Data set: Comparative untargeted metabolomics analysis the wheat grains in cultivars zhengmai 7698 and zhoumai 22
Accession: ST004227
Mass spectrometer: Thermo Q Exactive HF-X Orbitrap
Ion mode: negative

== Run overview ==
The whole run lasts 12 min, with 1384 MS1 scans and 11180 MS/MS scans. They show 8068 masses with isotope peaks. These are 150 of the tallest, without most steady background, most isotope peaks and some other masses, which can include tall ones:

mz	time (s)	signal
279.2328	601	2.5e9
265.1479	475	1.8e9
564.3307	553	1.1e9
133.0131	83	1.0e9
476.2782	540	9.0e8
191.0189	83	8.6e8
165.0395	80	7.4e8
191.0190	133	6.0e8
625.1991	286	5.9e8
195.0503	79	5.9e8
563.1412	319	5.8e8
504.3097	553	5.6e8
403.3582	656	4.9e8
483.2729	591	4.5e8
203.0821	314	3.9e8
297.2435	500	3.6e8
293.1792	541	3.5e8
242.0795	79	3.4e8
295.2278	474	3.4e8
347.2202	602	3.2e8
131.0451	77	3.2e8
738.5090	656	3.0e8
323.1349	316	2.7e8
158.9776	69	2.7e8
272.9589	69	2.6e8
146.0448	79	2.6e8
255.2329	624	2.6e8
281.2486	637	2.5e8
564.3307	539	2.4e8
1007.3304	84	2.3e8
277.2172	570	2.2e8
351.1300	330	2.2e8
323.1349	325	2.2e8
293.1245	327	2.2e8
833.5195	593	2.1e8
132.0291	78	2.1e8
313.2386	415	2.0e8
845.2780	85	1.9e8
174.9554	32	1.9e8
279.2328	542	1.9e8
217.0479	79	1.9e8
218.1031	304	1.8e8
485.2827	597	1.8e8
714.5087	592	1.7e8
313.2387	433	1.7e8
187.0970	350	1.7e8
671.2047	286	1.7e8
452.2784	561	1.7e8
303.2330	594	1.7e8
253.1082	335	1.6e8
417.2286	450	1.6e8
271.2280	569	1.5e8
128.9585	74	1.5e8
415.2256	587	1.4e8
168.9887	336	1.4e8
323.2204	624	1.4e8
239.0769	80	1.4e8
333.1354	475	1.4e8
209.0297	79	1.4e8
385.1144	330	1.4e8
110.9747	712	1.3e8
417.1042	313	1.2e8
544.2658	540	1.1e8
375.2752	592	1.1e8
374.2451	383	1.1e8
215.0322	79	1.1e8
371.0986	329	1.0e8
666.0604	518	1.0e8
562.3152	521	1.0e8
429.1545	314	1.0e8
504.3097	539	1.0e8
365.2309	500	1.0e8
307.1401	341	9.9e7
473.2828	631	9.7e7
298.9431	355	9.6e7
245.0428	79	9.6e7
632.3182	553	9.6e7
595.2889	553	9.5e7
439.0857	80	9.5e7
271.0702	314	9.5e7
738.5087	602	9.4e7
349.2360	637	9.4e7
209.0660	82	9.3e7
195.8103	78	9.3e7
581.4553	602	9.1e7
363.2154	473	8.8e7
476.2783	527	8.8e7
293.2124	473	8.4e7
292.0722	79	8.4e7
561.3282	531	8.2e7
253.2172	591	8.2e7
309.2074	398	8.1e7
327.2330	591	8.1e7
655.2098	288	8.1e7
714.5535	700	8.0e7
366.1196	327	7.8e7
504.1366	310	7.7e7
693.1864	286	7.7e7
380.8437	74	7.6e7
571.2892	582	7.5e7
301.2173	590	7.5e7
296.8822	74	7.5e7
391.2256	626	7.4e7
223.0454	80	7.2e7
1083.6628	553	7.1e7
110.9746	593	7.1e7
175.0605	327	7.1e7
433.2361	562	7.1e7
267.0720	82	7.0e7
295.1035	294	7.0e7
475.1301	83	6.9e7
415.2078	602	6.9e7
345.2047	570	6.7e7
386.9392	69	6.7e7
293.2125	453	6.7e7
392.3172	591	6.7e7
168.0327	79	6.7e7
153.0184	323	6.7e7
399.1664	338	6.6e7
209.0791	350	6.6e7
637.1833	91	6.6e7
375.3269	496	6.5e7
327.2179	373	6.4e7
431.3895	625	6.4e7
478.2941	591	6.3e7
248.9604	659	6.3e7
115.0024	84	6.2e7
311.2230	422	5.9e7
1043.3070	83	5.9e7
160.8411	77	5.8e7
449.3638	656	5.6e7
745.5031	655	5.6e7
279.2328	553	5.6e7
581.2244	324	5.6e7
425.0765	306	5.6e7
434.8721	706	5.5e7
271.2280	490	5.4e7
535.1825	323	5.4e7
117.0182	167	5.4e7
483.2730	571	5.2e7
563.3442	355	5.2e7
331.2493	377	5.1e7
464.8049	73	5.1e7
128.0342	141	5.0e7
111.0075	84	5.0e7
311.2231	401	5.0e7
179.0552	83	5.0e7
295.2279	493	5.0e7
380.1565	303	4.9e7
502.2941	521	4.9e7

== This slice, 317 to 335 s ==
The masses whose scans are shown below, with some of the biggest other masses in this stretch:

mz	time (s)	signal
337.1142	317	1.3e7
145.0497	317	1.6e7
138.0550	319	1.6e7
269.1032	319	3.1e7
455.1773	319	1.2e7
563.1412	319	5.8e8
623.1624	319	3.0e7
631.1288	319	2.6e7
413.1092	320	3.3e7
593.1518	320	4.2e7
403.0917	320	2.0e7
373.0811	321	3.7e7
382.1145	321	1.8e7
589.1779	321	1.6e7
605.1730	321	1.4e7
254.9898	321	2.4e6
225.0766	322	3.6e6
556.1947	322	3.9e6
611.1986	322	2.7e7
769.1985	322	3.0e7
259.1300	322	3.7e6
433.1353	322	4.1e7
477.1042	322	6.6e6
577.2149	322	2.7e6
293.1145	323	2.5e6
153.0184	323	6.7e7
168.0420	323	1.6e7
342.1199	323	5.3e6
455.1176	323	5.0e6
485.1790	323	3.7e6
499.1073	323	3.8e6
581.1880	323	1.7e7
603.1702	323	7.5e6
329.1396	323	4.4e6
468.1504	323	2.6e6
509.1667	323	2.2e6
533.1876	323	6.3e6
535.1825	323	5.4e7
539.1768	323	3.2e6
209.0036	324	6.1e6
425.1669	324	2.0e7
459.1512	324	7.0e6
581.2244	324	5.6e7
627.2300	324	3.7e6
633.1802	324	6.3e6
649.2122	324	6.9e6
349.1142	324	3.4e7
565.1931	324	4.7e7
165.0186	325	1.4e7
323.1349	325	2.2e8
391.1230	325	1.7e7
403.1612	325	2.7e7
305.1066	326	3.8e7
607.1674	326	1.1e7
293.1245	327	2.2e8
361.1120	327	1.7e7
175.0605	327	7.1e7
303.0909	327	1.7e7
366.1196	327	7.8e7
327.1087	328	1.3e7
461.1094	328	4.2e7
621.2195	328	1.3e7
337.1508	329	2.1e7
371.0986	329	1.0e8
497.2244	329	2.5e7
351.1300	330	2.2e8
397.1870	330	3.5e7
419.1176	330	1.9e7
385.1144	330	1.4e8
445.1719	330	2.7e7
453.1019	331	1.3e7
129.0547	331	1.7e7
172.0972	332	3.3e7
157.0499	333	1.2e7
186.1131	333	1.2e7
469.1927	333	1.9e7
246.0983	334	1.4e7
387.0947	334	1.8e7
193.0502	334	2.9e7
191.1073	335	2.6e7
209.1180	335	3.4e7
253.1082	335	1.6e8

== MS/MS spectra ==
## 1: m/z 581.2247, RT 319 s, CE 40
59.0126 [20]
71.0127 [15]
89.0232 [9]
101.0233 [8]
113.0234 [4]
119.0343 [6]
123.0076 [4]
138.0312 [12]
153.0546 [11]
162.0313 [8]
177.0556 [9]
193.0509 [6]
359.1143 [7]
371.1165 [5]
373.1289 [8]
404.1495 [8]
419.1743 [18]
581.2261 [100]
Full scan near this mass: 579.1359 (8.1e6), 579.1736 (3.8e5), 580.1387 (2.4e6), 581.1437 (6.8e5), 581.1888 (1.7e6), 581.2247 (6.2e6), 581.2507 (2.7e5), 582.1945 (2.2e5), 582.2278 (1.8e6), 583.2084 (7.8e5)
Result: No formula scored well. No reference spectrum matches.

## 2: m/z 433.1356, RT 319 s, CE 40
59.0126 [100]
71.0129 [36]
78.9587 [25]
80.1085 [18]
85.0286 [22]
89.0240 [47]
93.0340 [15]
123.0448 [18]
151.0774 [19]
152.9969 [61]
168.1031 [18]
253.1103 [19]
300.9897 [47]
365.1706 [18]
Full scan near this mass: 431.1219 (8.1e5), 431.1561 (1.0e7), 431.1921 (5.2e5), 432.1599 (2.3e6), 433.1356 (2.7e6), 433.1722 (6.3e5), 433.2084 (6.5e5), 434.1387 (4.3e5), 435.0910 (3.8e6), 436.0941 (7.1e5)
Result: Composition C18H25O12-; not identified further.
Peak assignments:
59.0126: C2H3O2-
71.0129: C3H3O2-
85.0286: C4H5O2-
89.0240: C3H5O3-
93.0340: C6H5O-
123.0448: C7H7O2-

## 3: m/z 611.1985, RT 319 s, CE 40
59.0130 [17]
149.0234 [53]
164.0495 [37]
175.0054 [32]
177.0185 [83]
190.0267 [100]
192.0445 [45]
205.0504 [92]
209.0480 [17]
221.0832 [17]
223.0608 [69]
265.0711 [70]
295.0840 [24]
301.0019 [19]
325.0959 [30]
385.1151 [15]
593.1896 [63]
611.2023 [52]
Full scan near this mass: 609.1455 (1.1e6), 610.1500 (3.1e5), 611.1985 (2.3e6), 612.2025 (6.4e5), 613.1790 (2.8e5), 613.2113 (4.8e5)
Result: Candidate ion formulas, none certain: C20H41N2O15P2-, score 0.09. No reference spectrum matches.

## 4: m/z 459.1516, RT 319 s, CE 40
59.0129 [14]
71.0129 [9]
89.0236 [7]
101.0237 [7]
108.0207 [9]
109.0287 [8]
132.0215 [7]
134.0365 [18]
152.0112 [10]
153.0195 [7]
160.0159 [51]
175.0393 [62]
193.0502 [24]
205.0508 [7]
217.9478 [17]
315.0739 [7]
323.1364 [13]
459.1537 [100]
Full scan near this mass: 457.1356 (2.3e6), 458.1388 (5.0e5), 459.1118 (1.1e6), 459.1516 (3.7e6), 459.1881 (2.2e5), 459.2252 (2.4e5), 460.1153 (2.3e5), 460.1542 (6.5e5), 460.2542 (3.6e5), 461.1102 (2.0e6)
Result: No formula scored well. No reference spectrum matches.

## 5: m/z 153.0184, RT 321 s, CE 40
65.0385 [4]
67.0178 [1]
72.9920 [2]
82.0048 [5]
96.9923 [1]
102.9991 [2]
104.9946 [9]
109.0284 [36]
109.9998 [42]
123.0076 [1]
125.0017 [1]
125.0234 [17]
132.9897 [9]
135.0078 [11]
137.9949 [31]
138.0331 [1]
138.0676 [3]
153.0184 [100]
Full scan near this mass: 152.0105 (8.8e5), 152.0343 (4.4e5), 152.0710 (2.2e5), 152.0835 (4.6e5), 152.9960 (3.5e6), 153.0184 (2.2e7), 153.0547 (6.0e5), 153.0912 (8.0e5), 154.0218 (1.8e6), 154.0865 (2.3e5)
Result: Ion C7H5O4-, likely [M-H]- of C7H6O4; structure open.
Peak assignments:
65.0385: C5H5- (C2O4 lost)
72.9920: C2HO3- (C5H4O lost)
82.0048: C4H2O2-•
109.0284: C6H5O2- (CO2 lost)
125.0234: C6H5O3- (CO lost)
153.0184: C7H5O4- (precursor)
Chance of each structure for C7H6O4 [M-H]-:
neopatulin, O=C1C=C2COC(O)C=C2O1: 9%
2-methoxy-7,8-dioxabicyclo[4.2.0]octa-1(6),2,4-trien-3-ol, COc1c(O)ccc2ooc12: 6%
3,4,5-trihydroxycyclohepta-2,4,6-trien-1-one, O=c1ccc(O)c(O)c(O)c1: 4%
something else: 81%

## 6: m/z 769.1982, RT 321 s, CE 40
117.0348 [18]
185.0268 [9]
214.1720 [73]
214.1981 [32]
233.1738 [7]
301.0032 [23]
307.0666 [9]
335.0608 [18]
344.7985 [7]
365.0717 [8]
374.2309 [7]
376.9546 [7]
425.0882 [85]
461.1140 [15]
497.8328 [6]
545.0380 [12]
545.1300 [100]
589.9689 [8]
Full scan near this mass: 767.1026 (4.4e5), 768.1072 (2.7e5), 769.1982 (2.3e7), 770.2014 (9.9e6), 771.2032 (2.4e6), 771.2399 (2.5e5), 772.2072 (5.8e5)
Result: Best ion formula, uncertain: C37H37O18-.

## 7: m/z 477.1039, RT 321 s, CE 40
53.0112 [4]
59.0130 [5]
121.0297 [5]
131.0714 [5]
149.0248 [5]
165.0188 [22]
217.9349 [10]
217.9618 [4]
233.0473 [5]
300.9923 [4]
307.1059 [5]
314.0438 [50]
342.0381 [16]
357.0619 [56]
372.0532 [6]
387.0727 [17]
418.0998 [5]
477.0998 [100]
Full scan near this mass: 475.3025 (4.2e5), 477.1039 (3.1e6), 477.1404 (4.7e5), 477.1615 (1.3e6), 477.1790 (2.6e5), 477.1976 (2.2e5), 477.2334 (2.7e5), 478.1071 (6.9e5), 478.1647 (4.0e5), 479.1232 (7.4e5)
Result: Composition C22H21O12-; not identified further.

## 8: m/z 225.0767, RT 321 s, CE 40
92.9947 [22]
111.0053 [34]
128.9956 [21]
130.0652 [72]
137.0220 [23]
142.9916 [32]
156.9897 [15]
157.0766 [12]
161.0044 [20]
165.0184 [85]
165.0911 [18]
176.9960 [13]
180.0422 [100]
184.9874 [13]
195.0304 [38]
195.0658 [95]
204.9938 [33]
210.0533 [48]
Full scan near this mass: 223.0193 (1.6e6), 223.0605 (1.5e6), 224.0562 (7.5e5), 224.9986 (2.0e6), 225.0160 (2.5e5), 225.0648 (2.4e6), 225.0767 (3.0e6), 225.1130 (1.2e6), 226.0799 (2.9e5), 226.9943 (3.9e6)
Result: Mass differences fit CH2O to 195.0658. No formula scored well. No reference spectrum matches. The spectrum may be mixed.

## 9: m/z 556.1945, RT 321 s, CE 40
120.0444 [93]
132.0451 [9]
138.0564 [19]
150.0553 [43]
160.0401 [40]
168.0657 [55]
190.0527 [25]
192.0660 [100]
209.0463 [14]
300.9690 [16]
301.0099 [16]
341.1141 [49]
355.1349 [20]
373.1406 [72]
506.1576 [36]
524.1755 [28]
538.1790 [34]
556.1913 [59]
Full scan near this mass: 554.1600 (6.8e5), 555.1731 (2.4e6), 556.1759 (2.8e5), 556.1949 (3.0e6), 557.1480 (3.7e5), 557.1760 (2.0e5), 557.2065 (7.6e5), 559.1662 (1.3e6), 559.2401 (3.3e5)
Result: Mass differences fit H2O to 538.1790. No formula scored well. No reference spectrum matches.

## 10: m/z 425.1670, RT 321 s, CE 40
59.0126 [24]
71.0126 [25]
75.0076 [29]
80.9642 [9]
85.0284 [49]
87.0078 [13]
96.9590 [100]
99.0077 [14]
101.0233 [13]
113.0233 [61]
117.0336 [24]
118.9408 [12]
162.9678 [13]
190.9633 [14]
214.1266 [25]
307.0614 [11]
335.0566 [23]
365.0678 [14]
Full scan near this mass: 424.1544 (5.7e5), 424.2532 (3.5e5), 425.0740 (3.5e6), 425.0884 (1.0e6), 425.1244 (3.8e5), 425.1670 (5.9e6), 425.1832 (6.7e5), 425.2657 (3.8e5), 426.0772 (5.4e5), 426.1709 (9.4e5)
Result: No formula scored well. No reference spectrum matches. The spectrum may be mixed.

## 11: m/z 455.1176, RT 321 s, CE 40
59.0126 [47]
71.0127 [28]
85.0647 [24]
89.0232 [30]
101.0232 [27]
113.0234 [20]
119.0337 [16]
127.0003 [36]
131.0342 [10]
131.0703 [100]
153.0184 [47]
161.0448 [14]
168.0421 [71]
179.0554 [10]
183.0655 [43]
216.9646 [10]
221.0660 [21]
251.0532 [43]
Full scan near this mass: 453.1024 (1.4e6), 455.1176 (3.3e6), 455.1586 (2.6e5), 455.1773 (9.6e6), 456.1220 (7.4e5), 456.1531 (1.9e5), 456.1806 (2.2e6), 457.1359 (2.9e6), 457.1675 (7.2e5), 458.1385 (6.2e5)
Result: No formula scored well. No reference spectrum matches. The spectrum may be mixed.

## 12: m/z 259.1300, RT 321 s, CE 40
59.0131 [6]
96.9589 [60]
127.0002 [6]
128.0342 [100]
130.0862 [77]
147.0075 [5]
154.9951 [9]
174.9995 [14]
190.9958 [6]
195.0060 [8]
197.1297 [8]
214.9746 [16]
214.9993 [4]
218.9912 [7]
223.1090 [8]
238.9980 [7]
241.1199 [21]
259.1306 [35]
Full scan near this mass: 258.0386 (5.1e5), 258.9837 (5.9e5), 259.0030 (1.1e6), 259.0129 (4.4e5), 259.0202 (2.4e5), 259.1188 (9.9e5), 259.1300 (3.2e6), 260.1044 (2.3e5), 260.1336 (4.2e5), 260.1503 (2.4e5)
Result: Composition C11H19N2O5-; not identified further.
Peak assignments:
59.0131: C2H3O2-
128.0342: C5H6NO3-
130.0862: C6H12NO2-
259.1306: C11H19N2O5- (precursor)

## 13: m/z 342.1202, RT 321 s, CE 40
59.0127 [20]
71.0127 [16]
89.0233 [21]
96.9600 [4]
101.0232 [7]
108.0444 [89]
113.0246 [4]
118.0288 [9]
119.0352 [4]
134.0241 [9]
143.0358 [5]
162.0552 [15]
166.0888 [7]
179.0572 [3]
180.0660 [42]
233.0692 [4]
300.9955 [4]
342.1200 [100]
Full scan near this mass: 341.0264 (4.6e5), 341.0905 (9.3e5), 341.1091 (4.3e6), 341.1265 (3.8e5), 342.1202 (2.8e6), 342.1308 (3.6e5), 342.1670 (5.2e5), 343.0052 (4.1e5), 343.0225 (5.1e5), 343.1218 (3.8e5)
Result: Mass differences fit C6H10O5 to 180.0660, C6H12O6 to 162.0552. No formula scored well. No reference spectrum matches.

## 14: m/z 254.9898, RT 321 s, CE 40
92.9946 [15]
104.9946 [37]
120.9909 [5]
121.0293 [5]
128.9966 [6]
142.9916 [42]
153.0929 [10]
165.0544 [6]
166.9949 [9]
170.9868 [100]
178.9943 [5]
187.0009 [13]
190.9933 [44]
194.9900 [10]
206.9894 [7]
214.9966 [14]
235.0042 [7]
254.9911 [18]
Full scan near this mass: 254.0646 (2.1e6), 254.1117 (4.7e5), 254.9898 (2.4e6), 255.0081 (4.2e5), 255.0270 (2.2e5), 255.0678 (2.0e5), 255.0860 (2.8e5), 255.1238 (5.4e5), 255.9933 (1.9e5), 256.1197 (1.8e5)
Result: Composition C6H2F7O3-; not identified further.
Peak assignments:
92.9946: C3F3-
104.9946: C4F3-
120.9909: C4F3O-
142.9916: C4F5-
190.9933: C5HF6O- (CHFO2 lost)
254.9911: C6H2F7O3- (precursor)

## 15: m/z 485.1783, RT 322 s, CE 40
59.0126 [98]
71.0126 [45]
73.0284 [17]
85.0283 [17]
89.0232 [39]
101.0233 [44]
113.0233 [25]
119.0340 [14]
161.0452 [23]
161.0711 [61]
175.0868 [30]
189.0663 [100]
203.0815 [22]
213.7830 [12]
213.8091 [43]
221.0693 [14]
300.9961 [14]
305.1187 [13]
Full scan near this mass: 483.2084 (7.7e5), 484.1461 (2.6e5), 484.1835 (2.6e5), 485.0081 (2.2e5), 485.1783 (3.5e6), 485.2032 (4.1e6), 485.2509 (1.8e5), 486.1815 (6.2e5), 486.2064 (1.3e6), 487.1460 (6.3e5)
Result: Ion C21H29N2O11-, likely [M-H]- of C21H30N2O11; structure open.
Peak assignments:
59.0126: C2H3O2-
71.0126: C3H3O2-
73.0284: C3H5O2-
85.0283: C4H5O2-
89.0232: C3H5O3-
101.0233: C4H5O3-
113.0233: C5H5O3-
119.0340: C4H7O4-
161.0452: C6H9O5-
161.0711: C9H9N2O-
175.0868: C10H11N2O-
189.0663: C10H9N2O2-
203.0815: C11H11N2O2-
305.1187: C8H21N2O10-

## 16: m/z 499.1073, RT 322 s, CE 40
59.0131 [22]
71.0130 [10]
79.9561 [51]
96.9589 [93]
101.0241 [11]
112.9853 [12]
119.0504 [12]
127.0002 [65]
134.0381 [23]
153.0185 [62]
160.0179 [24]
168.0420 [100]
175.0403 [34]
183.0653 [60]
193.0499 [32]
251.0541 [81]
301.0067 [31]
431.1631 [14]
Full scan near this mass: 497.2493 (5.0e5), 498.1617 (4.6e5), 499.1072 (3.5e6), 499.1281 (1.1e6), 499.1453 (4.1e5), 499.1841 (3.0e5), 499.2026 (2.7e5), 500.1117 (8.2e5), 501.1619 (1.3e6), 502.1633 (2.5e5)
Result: Composition C19H22F3O12-; not identified further. This ion alone may not settle the call.
Peak assignments:
59.0131: C2H3O2-
71.0130: C3H3O2-
101.0241: C4H5O3-
112.9853: C2F3O2-
251.0541: C12H11O6-

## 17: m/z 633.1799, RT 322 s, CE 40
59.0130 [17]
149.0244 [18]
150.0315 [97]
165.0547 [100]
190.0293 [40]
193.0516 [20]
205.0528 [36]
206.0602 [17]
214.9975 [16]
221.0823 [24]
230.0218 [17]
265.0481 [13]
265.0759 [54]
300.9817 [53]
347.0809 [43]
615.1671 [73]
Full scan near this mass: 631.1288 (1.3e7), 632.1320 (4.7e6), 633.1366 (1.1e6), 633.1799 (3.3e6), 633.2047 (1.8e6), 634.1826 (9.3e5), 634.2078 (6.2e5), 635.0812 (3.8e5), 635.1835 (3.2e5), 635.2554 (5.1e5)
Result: Ion C28H34NaO15-, likely [M+Na-2H]- of C28H36O15; structure open. This ion alone may not settle the call.
Peak assignments:
59.0130: C2H3O2-
150.0315: C8H6O3-•
165.0547: C9H9O3-
265.0481: C16H9O4-
615.1671: C28H32NaO14- (H2O lost)

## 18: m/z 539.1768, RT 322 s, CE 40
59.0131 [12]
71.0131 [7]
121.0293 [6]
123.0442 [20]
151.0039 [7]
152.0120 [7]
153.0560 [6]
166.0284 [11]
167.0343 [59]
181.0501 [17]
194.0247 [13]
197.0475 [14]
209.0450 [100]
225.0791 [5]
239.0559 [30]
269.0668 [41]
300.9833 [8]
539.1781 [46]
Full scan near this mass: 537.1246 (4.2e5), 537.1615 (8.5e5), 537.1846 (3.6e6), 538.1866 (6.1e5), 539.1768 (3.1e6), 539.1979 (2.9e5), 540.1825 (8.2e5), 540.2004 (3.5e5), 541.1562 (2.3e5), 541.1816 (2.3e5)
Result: Composition C25H31O13-; not identified further.
Peak assignments:
59.0131: C2H3O2-
71.0131: C3H3O2-
121.0293: C7H5O2-
123.0442: C7H7O2-
167.0343: C8H7O4-
181.0501: C9H9O4-
209.0450: C10H9O5-
539.1781: C25H31O13- (precursor)

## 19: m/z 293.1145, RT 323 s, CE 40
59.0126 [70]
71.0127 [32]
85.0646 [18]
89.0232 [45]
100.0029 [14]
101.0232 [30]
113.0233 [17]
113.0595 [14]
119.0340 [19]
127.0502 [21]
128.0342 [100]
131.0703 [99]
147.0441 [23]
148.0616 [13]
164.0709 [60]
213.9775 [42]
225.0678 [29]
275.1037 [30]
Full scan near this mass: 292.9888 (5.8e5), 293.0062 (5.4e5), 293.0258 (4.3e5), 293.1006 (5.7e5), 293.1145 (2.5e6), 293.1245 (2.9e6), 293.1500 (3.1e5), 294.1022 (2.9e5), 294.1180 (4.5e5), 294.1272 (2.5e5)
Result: Mass differences fit C5H7NO3 to 164.0709. No formula scored well. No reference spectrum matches. The spectrum may be mixed.

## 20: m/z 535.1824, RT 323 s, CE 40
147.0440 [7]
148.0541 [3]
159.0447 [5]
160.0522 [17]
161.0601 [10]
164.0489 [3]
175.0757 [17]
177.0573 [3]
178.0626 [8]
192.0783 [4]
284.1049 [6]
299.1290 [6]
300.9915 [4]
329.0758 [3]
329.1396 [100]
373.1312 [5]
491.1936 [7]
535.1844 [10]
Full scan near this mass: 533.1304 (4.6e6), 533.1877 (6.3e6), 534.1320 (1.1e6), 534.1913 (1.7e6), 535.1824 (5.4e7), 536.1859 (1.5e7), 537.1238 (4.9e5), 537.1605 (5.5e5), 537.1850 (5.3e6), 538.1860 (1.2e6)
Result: Best ion formula, uncertain: C26H31O12-. This ion alone may not settle the call.

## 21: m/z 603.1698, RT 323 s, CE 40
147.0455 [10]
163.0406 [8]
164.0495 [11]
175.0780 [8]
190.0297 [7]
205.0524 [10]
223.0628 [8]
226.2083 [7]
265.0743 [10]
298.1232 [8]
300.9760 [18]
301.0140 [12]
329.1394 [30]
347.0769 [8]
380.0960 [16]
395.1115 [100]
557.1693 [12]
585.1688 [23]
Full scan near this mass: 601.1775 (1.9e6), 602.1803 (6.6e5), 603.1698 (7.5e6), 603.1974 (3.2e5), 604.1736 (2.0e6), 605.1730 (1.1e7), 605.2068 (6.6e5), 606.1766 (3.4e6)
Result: Elutes with scan 20, and together they fit one molecule, C26H32O12, as [M-H]- there and [M-H+HCOONa]- here. So this ion is probably C27H32NaO14-.

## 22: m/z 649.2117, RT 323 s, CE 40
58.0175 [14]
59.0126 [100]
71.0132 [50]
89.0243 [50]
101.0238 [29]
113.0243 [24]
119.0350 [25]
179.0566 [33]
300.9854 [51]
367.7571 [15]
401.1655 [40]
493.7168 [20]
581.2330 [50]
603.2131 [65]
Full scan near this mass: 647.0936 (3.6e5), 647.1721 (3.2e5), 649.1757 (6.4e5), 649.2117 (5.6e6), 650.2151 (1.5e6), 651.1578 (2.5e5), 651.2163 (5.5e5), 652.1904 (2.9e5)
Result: Best ion formula, uncertain: C29H38NaO15-. This ion alone may not settle the call.

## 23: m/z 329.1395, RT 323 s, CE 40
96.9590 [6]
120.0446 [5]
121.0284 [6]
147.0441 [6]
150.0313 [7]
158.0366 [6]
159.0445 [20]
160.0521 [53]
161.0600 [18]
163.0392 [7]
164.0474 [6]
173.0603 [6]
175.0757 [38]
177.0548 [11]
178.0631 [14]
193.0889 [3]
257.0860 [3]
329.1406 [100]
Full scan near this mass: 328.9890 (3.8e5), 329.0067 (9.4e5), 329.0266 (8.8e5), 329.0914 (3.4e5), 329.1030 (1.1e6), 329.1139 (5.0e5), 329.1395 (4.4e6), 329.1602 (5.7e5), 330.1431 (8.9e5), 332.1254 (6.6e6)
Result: Candidate ion formulas, none certain: C19H21O5-, score 0.95. The first would be C19H22O5 as [M-H]-. Assuming C19H21O5-: peaks explained: 177.0548 C10H9O3-, 175.0757 C11H11O2-, 173.0603 C11H9O2-, 163.0392 C9H7O3-, 161.0600 C10H9O2-, 159.0445 C10H7O2-, 147.0441 C9H7O2-, 121.0284 C7H5O2-. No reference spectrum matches. The spectrum may be mixed.

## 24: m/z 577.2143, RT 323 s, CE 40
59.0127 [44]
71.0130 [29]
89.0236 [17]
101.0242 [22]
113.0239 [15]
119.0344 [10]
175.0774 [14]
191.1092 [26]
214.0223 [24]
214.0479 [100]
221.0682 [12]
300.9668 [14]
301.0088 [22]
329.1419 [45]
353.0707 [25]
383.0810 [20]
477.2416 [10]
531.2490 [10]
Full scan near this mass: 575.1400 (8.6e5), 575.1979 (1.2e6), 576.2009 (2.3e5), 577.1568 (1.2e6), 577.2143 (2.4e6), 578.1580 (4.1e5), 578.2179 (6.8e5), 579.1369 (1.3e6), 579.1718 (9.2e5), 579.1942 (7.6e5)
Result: Composition C25H37O15-; not identified further.
Peak assignments:
59.0127: C2H3O2-
71.0130: C3H3O2-
89.0236: C3H5O3-
101.0242: C4H5O3-
113.0239: C5H5O3-
119.0344: C4H7O4-
214.0479: C9H10O6-•
329.1419: C12H25O10-
353.0707: C12H17O12-
383.0810: C13H19O13-
Chance of each structure for C25H38O15 [M-H]-:
OCC1OC(OC2C(OCC3OC(OCCc4ccccc4)C(O)C(O)C3O)OCC2(O)CO)C(O)C(O)C1O: 6%
CC1OC(OC2C(OC3C(CO)OC(OCc4ccccc4)C(O)C3O)OC(CO)C(O)C2O)C(O)C(O)C1O: 4%
something else: 90%

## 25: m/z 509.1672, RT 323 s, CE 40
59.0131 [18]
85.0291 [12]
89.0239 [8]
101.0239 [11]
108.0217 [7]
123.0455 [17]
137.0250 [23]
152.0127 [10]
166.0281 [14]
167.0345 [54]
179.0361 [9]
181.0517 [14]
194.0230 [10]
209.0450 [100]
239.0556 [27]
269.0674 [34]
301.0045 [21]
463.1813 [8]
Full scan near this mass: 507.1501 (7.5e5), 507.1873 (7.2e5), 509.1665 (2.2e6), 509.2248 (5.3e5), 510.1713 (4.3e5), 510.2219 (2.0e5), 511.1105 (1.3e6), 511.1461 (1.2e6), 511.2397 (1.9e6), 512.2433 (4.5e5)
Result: Best ion formula, uncertain: C24H29O12-. This ion alone may not settle the call.
Peak assignments:
59.0131: C2H3O2-
85.0291: C4H5O2-
89.0239: C3H5O3-
101.0239: C4H5O3-
167.0345: C8H7O4-
209.0450: C10H9O5-

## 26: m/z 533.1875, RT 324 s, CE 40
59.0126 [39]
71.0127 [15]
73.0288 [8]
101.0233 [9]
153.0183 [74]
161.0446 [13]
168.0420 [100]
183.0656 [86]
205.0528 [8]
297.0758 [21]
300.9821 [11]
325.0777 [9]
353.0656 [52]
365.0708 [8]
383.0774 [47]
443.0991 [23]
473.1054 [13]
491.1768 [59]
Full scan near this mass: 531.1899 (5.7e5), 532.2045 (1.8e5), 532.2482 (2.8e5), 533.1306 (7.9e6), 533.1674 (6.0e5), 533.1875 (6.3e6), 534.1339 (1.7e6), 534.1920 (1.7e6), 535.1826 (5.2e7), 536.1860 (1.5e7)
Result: Ion C23H33O14-, likely [M+CH3COO]- of C21H30O12; structure open. This ion alone may not settle the call. The spectrum may be mixed.
Peak assignments:
59.0126: C2H3O2-
71.0127: C3H3O2-
73.0288: C3H5O2-
101.0233: C4H5O3-
153.0183: C7H5O4-
161.0446: C6H9O5-
168.0420: C8H8O4-•
183.0656: C9H11O4-
365.0708: C13H17O12-

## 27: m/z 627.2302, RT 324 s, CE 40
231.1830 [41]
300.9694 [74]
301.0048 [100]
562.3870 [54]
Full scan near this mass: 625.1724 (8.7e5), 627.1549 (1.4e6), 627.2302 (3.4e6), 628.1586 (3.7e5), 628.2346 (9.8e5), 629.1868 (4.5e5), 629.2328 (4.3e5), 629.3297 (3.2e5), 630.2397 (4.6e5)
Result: Composition C29H39O15-; not identified further. This ion alone may not settle the call.

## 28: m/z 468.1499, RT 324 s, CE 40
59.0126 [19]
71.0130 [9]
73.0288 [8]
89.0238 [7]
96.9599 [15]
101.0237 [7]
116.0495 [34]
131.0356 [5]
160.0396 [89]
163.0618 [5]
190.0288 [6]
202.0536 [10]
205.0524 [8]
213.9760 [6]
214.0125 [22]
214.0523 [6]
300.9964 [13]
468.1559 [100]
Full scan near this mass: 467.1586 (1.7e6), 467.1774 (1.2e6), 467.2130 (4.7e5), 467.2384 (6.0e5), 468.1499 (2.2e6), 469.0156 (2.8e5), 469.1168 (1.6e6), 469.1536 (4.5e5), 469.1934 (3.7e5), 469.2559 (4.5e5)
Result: No formula scored well. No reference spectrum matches.

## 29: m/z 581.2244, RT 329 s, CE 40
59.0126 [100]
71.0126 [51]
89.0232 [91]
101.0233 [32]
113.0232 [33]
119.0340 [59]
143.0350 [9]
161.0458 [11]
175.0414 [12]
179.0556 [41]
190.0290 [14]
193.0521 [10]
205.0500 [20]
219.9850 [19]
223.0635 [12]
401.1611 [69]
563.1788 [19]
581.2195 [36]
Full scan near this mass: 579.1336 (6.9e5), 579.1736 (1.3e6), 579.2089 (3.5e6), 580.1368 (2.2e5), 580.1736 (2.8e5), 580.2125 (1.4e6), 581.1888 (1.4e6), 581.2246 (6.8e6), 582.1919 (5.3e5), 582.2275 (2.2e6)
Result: Appears at about the same time as scan 27, and the two masses fit one molecule, C28H38O13, as [M+HCOO]- there and [M-H]- here. So this ion is probably C28H37O13-.
Peak assignments:
59.0126: C2H3O2-
71.0126: C3H3O2-
89.0232: C3H5O3-
101.0233: C4H5O3-
113.0232: C5H5O3-
119.0340: C4H7O4-
143.0350: C6H7O4-
179.0556: C6H11O6-
205.0500: C11H9O4-
219.9850: C6H4O9-•
581.2195: C28H37O13- (precursor)

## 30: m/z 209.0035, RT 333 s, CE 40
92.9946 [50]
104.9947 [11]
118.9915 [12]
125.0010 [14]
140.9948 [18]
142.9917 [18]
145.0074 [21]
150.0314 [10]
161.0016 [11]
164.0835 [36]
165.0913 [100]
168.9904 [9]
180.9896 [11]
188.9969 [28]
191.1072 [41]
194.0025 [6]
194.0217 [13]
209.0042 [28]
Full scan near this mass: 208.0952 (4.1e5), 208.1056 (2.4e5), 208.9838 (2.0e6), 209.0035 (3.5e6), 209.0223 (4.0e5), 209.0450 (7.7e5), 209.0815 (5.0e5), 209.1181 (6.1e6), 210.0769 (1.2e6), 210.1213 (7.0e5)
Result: No formula scored well. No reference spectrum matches. The spectrum may be mixed.

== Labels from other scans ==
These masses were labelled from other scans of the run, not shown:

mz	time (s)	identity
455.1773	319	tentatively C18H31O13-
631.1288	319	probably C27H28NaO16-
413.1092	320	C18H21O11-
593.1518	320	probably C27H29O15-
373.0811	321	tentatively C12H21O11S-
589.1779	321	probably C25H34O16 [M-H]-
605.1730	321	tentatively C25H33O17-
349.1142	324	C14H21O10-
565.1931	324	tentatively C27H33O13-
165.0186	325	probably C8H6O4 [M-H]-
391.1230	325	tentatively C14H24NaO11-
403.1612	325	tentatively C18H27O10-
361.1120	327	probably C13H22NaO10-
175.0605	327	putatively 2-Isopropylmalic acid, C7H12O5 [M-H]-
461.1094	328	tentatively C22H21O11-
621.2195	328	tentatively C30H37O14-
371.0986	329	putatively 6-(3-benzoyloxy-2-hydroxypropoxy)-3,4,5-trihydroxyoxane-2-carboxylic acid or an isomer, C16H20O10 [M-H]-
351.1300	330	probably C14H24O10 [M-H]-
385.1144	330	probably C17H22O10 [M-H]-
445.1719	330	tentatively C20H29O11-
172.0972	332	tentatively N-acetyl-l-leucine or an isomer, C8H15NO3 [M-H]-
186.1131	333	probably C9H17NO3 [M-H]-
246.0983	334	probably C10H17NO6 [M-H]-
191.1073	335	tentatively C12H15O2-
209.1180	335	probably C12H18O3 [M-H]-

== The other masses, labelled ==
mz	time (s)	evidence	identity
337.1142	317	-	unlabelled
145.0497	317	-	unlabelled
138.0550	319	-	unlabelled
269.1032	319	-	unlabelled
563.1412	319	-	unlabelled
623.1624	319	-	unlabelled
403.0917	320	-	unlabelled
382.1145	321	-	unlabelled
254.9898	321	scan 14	C6H2F7O3-
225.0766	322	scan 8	unlabelled
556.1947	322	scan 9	unlabelled
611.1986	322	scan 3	unlabelled
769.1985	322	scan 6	tentatively C37H37O18-
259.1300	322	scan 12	C11H19N2O5-
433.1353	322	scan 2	C18H25O12-
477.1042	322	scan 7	probably C22H21O12-
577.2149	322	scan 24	C25H37O15-
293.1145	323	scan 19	unlabelled
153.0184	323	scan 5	probably C7H6O4 [M-H]-
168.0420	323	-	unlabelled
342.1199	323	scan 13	unlabelled
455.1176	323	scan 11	unlabelled
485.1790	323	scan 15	probably C21H30N2O11 [M-H]-
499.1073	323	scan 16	probably C19H22F3O12-
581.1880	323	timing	probably [M+HCOO]- of the molecule that gives 535.1825 (tentatively C26H32O12)
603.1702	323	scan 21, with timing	probably [M-H+HCOONa]- of the molecule that gives 535.1825 (tentatively C26H32O12)
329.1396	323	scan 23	unlabelled
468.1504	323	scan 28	unlabelled
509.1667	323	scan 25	tentatively C24H29O12-
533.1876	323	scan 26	probably C21H30O12 [M+CH3COO]- (the spectrum may be mixed)
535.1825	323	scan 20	tentatively C26H31O12-, which with 581.1880 and 603.1702 fits [M-H]- of C26H32O12
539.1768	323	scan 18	C25H31O13-
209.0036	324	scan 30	unlabelled
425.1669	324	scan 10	unlabelled
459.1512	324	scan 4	unlabelled
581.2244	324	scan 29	tentatively C28H37O13-, which with 627.2300 and 649.2122 fits [M-H]- of C28H38O13
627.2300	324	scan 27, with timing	probably [M+HCOO]- of the molecule that gives 581.2244 (tentatively C28H38O13)
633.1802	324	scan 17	probably C28H36O15 [M+Na-2H]-
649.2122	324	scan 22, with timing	probably [M-H+HCOONa]- of the molecule that gives 581.2244 (tentatively C28H38O13)
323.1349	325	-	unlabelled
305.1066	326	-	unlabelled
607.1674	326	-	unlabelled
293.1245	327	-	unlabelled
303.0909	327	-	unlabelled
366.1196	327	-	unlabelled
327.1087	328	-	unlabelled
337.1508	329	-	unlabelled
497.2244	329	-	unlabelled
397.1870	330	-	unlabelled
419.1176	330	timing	probably [M-H+HCOONa]- of the molecule that gives 351.1300 (C14H24O10)
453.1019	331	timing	probably [M-H+HCOONa]- of the molecule that gives 385.1144 (C17H22O10)
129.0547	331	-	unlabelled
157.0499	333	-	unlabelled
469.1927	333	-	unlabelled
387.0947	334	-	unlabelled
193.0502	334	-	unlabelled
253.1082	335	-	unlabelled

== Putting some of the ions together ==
- At 323 s, 3 masses probably come from one molecule, C26H32O12: 535.1825 [M-H]-, 581.1880 [M+HCOO]- and 603.1702 [M-H+HCOONa]-.
- At 324 s, 3 masses probably come from one molecule, C28H38O13: 581.2244 [M-H]-, 627.2300 [M+HCOO]- and 649.2122 [M-H+HCOONa]-.
- At 330 s, 2 masses probably come from one molecule, C14H24O10: 351.1300 [M-H]- and 419.1176 [M-H+HCOONa]-.
- At 330 s, 2 masses probably come from one molecule, C17H22O10: 385.1144 [M-H]- and 453.1019 [M-H+HCOONa]-.